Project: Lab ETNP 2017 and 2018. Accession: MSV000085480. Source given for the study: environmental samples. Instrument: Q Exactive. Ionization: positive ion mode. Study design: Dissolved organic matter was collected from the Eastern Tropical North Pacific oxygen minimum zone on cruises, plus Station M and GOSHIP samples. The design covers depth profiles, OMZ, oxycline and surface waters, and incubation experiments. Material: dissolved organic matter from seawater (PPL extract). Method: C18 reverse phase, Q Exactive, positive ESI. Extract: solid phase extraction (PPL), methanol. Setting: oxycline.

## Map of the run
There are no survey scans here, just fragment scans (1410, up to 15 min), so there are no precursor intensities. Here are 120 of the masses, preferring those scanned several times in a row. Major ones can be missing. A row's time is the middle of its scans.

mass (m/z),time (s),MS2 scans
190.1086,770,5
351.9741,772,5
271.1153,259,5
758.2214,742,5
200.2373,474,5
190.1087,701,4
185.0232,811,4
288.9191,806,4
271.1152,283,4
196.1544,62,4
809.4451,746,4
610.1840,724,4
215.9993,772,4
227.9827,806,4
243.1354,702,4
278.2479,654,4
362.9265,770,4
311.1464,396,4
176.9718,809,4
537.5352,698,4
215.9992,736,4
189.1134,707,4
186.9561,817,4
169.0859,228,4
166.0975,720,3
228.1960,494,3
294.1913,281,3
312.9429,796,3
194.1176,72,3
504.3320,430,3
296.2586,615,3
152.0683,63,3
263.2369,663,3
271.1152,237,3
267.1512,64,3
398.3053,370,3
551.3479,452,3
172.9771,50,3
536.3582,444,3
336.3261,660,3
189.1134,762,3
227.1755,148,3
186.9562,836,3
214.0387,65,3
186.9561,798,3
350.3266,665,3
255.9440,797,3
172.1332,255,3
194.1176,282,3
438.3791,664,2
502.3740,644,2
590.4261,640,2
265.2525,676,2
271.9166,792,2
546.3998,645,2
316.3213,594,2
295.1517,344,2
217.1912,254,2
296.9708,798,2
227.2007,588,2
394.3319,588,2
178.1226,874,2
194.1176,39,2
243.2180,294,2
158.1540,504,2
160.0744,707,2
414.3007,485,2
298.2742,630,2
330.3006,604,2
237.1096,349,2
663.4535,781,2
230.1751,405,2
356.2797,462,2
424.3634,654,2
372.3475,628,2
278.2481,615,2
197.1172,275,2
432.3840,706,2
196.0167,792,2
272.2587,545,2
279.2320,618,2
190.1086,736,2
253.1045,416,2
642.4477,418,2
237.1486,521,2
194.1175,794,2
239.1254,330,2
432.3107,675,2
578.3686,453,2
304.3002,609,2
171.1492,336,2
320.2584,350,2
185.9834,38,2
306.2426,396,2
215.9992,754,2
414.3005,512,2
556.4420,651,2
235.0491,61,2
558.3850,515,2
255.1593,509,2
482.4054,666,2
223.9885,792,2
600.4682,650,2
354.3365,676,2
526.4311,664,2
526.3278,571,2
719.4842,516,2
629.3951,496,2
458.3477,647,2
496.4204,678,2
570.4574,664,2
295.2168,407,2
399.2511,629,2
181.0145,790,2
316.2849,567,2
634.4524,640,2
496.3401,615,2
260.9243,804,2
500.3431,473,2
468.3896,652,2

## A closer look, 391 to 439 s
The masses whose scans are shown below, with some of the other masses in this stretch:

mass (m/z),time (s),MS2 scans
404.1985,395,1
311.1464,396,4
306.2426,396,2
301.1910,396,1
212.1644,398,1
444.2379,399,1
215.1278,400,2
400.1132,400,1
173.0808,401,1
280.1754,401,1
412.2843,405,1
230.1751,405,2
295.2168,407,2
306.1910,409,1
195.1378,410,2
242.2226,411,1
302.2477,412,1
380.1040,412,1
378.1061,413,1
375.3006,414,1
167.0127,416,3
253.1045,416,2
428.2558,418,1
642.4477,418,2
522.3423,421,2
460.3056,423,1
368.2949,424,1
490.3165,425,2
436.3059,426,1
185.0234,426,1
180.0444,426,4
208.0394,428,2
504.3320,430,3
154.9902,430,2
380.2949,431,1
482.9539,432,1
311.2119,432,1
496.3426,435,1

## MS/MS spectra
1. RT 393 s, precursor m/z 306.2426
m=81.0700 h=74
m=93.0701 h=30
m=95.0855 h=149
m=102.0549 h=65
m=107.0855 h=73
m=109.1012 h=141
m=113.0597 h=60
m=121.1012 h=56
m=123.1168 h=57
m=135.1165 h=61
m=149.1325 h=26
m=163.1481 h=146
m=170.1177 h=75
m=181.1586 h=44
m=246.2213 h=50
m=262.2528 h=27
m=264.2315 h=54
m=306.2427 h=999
The ion is C19H32NO2+.
Annotated peaks: 81.0700 = C6H9+; 93.0701 = C7H9+; 95.0855 = C7H11+; 102.0549 = C4H8NO2+; 107.0855 = C8H11+; 109.1012 = C8H13+; 113.0597 = C6H9O2+; 121.1012 = C9H13+; 123.1168 = C9H15+; 135.1165 = C10H15+; 149.1325 = C11H17+; 163.1481 = C12H19+; 170.1177 = C9H16NO2+; 181.1586 = C12H21O+; 246.2213 = C17H28N+ loss of C2H4O2; 262.2528 = C18H32N+ loss of CO2; 264.2315 = C17H30NO+ loss of C2H2O; 306.2427 = precursor

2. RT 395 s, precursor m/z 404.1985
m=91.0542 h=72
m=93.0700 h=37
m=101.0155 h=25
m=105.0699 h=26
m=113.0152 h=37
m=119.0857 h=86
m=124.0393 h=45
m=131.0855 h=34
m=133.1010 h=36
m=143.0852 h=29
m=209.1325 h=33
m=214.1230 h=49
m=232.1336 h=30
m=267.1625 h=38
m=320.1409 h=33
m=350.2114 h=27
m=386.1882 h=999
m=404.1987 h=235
Likely formula C23H30ClNO3 ([M+H]+, ion C23H31ClNO3+).
Annotated peaks: 91.0542 = C7H7+; 119.0857 = C9H11+; 124.0393 = C6H6NO2+; 214.1230 = C14H16NO+; 386.1882 = C23H29ClNO2+ loss of H2O; 404.1987 = precursor

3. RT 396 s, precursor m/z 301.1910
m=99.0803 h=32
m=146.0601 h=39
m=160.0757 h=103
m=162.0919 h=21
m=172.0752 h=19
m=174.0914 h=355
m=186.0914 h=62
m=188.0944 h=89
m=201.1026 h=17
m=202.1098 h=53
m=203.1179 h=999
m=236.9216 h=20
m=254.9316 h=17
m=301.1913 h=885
The ion is C18H25N2O2+.
Annotated peaks: 160.0757 = C10H10NO+; 174.0914 = C11H12NO+; 186.0914 = C12H12NO+; 203.1179 = C12H15N2O+ loss of C6H10O; 301.1913 = precursor

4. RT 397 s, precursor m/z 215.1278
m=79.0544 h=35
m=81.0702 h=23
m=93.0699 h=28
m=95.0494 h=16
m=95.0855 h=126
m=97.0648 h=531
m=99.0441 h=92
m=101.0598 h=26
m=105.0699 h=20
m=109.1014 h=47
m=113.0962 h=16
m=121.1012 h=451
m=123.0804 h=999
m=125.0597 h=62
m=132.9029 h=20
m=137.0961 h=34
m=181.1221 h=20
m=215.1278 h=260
The ion is C11H19O4+.
Annotated peaks: 95.0855 = C7H11+; 97.0648 = C6H9O+; 99.0441 = C5H7O2+; 109.1014 = C8H13+; 121.1012 = C9H13+ loss of C2H6O4; 123.0804 = C8H11O+ loss of C3H8O3; 125.0597 = C7H9O2+ loss of C4H10O2; 215.1278 = precursor

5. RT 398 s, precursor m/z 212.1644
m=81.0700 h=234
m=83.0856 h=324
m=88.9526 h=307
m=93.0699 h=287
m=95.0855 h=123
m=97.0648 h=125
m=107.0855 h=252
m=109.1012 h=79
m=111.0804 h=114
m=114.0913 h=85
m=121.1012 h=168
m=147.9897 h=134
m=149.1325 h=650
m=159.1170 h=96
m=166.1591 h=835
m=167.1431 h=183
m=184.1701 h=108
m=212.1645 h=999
The ion is C12H22NO2+.
Annotated peaks: 81.0700 = C6H9+; 83.0856 = C6H11+; 93.0699 = C7H9+; 95.0855 = C7H11+; 97.0648 = C6H9O+; 107.0855 = C8H11+; 109.1012 = C8H13+; 111.0804 = C7H11O+; 114.0913 = C6H12NO+ loss of C6H10O; 121.1012 = C9H13+ loss of C3H9NO2; 149.1325 = C11H17+ loss of CH5NO2; 159.1170 = C12H15+ loss of 2 H2O + NH3; 166.1591 = C11H20N+ loss of CH2O2; 167.1431 = C11H19O+ loss of CH3NO; 184.1701 = C11H22NO+ loss of CO; 212.1645 = precursor

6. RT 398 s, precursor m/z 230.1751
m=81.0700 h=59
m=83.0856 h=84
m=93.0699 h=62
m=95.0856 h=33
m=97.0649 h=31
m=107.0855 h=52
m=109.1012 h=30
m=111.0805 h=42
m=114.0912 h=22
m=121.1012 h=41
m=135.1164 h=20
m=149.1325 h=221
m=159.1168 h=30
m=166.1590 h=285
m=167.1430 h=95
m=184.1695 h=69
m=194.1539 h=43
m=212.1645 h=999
Likely formula C12H23NO3 ([M+H]+, ion C12H24NO3+). Likely class: Fatty Acyls.
Annotated peaks: 81.0700 = C6H9+; 83.0856 = C6H11+; 93.0699 = C7H9+; 107.0855 = C8H11+; 111.0805 = C7H11O+; 121.1012 = C9H13+; 149.1325 = C11H17+; 166.1590 = C11H20N+ loss of CH2O2 + H2O; 167.1430 = C11H19O+ loss of CH5NO2; 184.1695 = C11H22NO+ loss of CH2O2; 194.1539 = C12H20NO+ loss of 2 H2O; 212.1645 = C12H22NO2+ loss of H2O
Candidates for C12H23NO3 [M+H]+, with the chance of each: 12-amino-12-oxododecanoic acid, NC(=O)CCCCCCCCCCC(=O)O (in silico): 0.21; not listed: 0.79

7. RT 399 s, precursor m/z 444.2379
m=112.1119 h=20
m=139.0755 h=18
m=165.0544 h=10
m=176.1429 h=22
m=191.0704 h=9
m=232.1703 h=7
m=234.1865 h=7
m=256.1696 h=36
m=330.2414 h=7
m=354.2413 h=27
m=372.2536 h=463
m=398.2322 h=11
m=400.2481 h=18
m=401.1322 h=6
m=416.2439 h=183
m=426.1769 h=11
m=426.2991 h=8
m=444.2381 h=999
Ion formula probably C25H34NO6+.
Annotated peaks: 112.1119 = C7H14N+; 176.1429 = C12H18N+; 256.1696 = C17H22NO+; 372.2536 = C23H34NO3+ loss of C2O3; 416.2439 = C24H34NO5+ loss of CO; 444.2381 = precursor

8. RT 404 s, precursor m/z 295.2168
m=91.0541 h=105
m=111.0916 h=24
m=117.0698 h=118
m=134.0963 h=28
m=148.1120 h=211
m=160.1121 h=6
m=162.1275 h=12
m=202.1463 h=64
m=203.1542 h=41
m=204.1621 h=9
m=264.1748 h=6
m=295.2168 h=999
The ion is C20H27N2+. Likely class: Organonitrogen compounds.
Annotated peaks: 91.0541 = C7H7+; 111.0916 = C6H11N2+; 117.0698 = C9H9+; 134.0963 = C9H12N+; 148.1120 = C10H14N+; 162.1275 = C11H16N+; 202.1463 = C13H18N2+•; 203.1542 = C13H19N2+ loss of C7H8; 295.2168 = precursor

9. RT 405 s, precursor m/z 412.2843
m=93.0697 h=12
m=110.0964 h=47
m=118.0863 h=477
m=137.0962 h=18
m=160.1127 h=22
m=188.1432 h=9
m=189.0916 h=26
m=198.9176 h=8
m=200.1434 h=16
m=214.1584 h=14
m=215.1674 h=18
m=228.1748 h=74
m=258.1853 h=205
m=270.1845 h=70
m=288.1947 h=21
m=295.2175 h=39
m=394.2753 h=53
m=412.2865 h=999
Ion formula probably C26H38NO3+.
Annotated peaks: 110.0964 = C7H12N+; 118.0863 = C5H12NO2+; 160.1127 = C11H14N+; 189.0916 = C12H13O2+; 228.1748 = C16H22N+; 258.1853 = C17H24NO+; 270.1845 = C18H24NO+; 394.2753 = C26H36NO2+ loss of H2O; 412.2865 = precursor

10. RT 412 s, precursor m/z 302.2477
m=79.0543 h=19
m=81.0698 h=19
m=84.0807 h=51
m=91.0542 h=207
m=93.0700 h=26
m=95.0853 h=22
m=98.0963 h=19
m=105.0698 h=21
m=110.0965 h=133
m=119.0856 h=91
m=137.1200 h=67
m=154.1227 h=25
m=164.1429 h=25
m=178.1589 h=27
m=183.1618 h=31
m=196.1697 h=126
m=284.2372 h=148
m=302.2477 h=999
The ion is C20H32NO+.
Annotated peaks: 79.0543 = C6H7+; 81.0698 = C6H9+; 84.0807 = C5H10N+; 91.0542 = C7H7+; 93.0700 = C7H9+; 95.0853 = C7H11+; 98.0963 = C6H12N+; 105.0698 = C8H9+; 110.0965 = C7H12N+; 119.0856 = C9H11+; 154.1227 = C9H16NO+; 164.1429 = C11H18N+; 178.1589 = C12H20N+; 196.1697 = C12H22NO+; 284.2372 = C20H30N+ loss of H2O; 302.2477 = precursor

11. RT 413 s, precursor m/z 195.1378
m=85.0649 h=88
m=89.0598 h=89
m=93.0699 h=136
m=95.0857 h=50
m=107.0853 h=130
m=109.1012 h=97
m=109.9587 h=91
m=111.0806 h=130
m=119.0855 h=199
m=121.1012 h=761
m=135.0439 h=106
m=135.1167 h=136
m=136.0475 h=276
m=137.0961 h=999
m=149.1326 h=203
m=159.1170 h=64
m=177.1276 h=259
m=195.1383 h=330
The ion is C12H19O2+.
Annotated peaks: 85.0649 = C5H9O+; 93.0699 = C7H9+; 95.0857 = C7H11+; 107.0853 = C8H11+ loss of C4H8O2; 109.1012 = C8H13+ loss of C4H6O2; 111.0806 = C7H11O+ loss of C5H8O; 119.0855 = C9H11+ loss of C3H8O2; 121.1012 = C9H13+ loss of C3H6O2; 135.1167 = C10H15+ loss of C2H4O2; 137.0961 = C9H13O+ loss of C3H6O; 149.1326 = C11H17+ loss of CH2O2; 159.1170 = C12H15+ loss of 2 H2O; 177.1276 = C12H17O+ loss of H2O; 195.1383 = precursor

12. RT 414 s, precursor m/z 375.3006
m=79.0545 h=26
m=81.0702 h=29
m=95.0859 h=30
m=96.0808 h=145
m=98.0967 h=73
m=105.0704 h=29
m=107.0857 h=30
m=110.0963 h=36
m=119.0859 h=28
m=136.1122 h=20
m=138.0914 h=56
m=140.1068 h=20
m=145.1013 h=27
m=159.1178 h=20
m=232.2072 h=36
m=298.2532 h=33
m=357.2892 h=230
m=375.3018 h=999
Likely formula C23H38N2O2 ([M+H]+, ion C23H39N2O2+).
Annotated peaks: 79.0545 = C6H7+; 81.0702 = C6H9+; 95.0859 = C7H11+; 96.0808 = C6H10N+; 98.0967 = C6H12N+; 105.0704 = C8H9+; 107.0857 = C8H11+; 110.0963 = C7H12N+; 119.0859 = C9H11+; 136.1122 = C9H14N+; 138.0914 = C8H12NO+; 140.1068 = C8H14NO+; 145.1013 = C11H13+; 159.1178 = C12H15+; 298.2532 = C21H32N+ loss of C2H7NO2; 357.2892 = C23H37N2O+ loss of H2O; 375.3018 = precursor

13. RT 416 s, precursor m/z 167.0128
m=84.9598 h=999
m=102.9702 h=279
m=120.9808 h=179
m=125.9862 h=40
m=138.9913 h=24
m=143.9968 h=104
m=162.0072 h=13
Reads as inorganic or metal-containing ion.

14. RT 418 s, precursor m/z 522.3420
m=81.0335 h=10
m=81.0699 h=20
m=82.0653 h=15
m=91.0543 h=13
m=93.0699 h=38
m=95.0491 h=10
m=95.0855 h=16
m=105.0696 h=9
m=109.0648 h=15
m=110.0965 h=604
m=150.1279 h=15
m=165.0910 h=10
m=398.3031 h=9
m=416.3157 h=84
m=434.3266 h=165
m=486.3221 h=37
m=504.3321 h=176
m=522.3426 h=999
The ion is C29H48NO7+.
Annotated peaks: 93.0699 = C7H9+; 110.0965 = C7H12N+; 416.3157 = C26H42NO3+; 434.3266 = C26H44NO4+ loss of C3H4O3; 486.3221 = C29H44NO5+ loss of 2 H2O; 504.3321 = C29H46NO6+ loss of H2O; 522.3426 = precursor

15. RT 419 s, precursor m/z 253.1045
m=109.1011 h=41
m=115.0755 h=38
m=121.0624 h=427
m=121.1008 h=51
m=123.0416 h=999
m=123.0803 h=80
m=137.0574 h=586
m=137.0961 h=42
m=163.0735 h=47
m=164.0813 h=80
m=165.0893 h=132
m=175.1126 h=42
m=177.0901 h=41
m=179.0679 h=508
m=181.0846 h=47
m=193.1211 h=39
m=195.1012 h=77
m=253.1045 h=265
Ion formula probably C11H18NaO5+.
Annotated peaks: 109.1011 = C8H13+; 121.0624 = C6H10NaO+; 121.1008 = C9H13+; 123.0416 = C5H8NaO2+; 123.0803 = C8H11O+; 137.0574 = C6H10NaO2+; 137.0961 = C9H13O+; 163.0735 = C8H12NaO2+ loss of C3H6O3; 165.0893 = C8H14NaO2+ loss of C3H4O3; 177.0901 = C11H13O2+; 179.0679 = C8H12NaO3+ loss of C3H6O2; 181.0846 = C8H14NaO3+ loss of C3H4O2; 195.1012 = C11H15O3+; 253.1045 = precursor

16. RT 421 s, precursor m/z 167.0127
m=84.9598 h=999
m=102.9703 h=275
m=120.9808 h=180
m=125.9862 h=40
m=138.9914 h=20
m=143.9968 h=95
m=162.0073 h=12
Reads as inorganic or metal-containing ion.

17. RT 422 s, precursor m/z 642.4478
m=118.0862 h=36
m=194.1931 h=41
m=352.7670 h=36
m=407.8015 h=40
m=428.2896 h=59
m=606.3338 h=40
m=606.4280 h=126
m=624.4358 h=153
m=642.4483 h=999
Ion formula probably C37H60N3O6+.
Annotated peaks: 118.0862 = C5H12NO2+; 428.2896 = C22H40N2O6+•; 606.4280 = C37H56N3O4+ loss of 2 H2O; 624.4358 = C37H58N3O5+ loss of H2O; 642.4483 = precursor
Candidates for C37H59N3O6 [M+H]+, with the chance of each: CCCCCC1C=CC(CCCCCC(C(=O)O)C(O)CCC2(O)CC(CC3=CCNC(N)=C3)CC2(O)Cc2ccc[nH]2)C(O)C1: 0.46; not listed: 0.54

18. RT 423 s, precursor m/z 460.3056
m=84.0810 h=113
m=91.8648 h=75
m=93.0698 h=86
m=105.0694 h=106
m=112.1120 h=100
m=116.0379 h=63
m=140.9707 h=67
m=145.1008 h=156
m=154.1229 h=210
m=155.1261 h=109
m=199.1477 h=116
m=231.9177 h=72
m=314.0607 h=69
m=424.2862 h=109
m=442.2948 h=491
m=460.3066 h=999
The ion is C27H42NO5+. Likely class: Steroids and steroid derivatives.
Annotated peaks: 84.0810 = C5H10N+; 93.0698 = C7H9+; 105.0694 = C8H9+; 112.1120 = C7H14N+; 145.1008 = C11H13+; 154.1229 = C9H16NO+; 199.1477 = C15H19+; 424.2862 = C27H38NO3+ loss of 2 H2O; 442.2948 = C27H40NO4+ loss of H2O; 460.3066 = precursor

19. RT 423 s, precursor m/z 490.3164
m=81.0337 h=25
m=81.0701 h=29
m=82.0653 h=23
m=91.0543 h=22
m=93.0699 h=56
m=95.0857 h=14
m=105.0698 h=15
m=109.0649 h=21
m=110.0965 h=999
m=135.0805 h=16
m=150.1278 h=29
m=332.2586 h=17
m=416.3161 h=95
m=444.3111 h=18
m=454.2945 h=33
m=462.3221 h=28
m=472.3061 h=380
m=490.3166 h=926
The ion is C28H44NO6+.
Annotated peaks: 93.0699 = C7H9+; 110.0965 = C7H12N+; 416.3161 = C26H42NO3+ loss of C2H2O3; 472.3061 = C28H42NO5+ loss of H2O; 490.3166 = precursor

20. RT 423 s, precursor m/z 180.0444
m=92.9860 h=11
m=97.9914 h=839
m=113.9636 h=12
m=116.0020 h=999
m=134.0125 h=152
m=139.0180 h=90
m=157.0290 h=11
Reads as calcium adduct ion (CaC6H10N3O+).

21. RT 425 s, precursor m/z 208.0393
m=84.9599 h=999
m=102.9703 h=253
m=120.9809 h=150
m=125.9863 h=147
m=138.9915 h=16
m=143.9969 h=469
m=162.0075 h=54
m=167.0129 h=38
Reads as calcium adduct ion (CaC7H10N3O2+).

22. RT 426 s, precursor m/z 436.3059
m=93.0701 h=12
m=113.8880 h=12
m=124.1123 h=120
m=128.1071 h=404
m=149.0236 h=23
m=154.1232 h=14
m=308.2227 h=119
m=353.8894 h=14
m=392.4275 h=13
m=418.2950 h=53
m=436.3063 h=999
Ion formula probably C25H42NO5+.
Annotated peaks: 124.1123 = C8H14N+; 128.1071 = C7H14NO+; 149.0236 = C8H5O3+; 308.2227 = C18H30NO3+; 418.2950 = C25H40NO4+ loss of H2O; 436.3063 = precursor

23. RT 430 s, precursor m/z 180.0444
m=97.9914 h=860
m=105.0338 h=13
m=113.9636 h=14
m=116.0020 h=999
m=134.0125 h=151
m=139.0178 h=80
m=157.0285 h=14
Reads as calcium adduct ion (CaC6H10N3O+).

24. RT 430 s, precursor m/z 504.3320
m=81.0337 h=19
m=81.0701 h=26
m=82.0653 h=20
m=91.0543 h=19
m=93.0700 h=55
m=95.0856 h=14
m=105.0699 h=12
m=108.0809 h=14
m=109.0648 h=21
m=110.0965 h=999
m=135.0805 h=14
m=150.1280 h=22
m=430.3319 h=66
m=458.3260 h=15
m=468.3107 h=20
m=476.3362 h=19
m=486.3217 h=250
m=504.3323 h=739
The ion is C29H46NO6+.
Annotated peaks: 93.0700 = C7H9+; 110.0965 = C7H12N+; 430.3319 = C27H44NO3+ loss of C2H2O3; 486.3217 = C29H44NO5+ loss of H2O; 504.3323 = precursor

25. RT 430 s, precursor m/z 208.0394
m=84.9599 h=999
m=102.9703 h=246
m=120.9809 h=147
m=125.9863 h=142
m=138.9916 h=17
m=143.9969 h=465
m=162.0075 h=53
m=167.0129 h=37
Reads as calcium adduct ion (CaC7H10N3O2+).

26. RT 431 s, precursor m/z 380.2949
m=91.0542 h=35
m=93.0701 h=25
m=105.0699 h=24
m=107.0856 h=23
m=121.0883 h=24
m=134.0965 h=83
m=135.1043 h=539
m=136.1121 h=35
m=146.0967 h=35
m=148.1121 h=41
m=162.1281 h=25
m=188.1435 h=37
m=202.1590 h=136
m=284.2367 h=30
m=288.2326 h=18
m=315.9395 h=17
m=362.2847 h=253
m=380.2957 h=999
The ion is C26H38NO+.
Annotated peaks: 91.0542 = C7H7+; 93.0701 = C7H9+; 105.0699 = C8H9+; 107.0856 = C8H11+; 134.0965 = C9H12N+; 135.1043 = C9H13N+•; 136.1121 = C9H14N+; 146.0967 = C10H12N+; 148.1121 = C10H14N+; 162.1281 = C11H16N+; 188.1435 = C13H18N+; 202.1590 = C14H20N+; 284.2367 = C20H30N+ loss of C6H8O; 362.2847 = C26H36N+ loss of H2O; 380.2957 = precursor

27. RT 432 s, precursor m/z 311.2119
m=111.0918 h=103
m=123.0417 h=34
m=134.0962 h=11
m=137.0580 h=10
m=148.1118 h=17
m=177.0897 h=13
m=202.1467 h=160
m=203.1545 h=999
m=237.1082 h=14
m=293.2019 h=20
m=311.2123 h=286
Ion formula probably C20H27N2O+.
Annotated peaks: 111.0918 = C6H11N2+; 202.1467 = C13H18N2+•; 203.1545 = C13H19N2+; 311.2123 = precursor

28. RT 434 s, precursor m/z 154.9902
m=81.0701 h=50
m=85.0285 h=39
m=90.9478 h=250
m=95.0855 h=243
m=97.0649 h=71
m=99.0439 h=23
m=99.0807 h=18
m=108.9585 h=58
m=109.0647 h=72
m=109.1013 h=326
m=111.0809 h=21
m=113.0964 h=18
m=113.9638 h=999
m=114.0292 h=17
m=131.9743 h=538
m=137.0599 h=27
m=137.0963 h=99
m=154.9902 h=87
Reads as iron adduct ion (FeC4H7N2O+).

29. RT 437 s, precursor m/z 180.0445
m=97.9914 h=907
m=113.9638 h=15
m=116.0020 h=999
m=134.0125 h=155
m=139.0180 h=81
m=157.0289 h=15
Reads as calcium adduct ion (CaC6H10N3O+).

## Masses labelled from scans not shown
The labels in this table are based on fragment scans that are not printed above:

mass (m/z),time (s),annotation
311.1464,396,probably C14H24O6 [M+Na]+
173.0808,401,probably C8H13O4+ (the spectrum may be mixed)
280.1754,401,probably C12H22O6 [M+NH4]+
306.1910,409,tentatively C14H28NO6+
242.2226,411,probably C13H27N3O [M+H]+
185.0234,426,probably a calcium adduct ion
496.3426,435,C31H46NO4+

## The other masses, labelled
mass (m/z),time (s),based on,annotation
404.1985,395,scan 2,probably C23H30ClNO3 [M+H]+
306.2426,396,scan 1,C19H32NO2+
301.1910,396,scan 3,C18H25N2O2+
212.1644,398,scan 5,C12H22NO2+
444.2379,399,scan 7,tentatively C25H34NO6+
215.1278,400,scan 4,C11H19O4+
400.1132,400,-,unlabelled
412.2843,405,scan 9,tentatively C26H38NO3+
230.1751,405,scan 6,probably C12H23NO3 [M+H]+
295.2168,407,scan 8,C20H27N2+
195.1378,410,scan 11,C12H19O2+
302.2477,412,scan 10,C20H32NO+
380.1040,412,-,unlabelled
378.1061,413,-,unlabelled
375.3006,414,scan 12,probably C23H38N2O2 [M+H]+
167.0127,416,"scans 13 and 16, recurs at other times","probably an inorganic or metal-containing ion (perhaps background, or a peak's tail)"
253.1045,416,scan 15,tentatively C11H18NaO5+
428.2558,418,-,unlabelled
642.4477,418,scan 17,tentatively C37H60N3O6+
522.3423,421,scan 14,C29H48NO7+
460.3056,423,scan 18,C27H42NO5+
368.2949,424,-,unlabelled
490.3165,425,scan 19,C28H44NO6+
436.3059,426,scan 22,tentatively C25H42NO5+
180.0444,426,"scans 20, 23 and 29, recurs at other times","probably a calcium adduct ion (perhaps background, or a peak's tail)"
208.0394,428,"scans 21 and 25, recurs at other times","probably a calcium adduct ion (perhaps background, or a peak's tail)"
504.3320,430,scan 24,C29H46NO6+
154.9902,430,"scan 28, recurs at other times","probably an iron adduct ion (perhaps background, or a peak's tail)"
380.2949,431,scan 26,C26H38NO+
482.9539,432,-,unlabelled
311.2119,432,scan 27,tentatively C20H27N2O+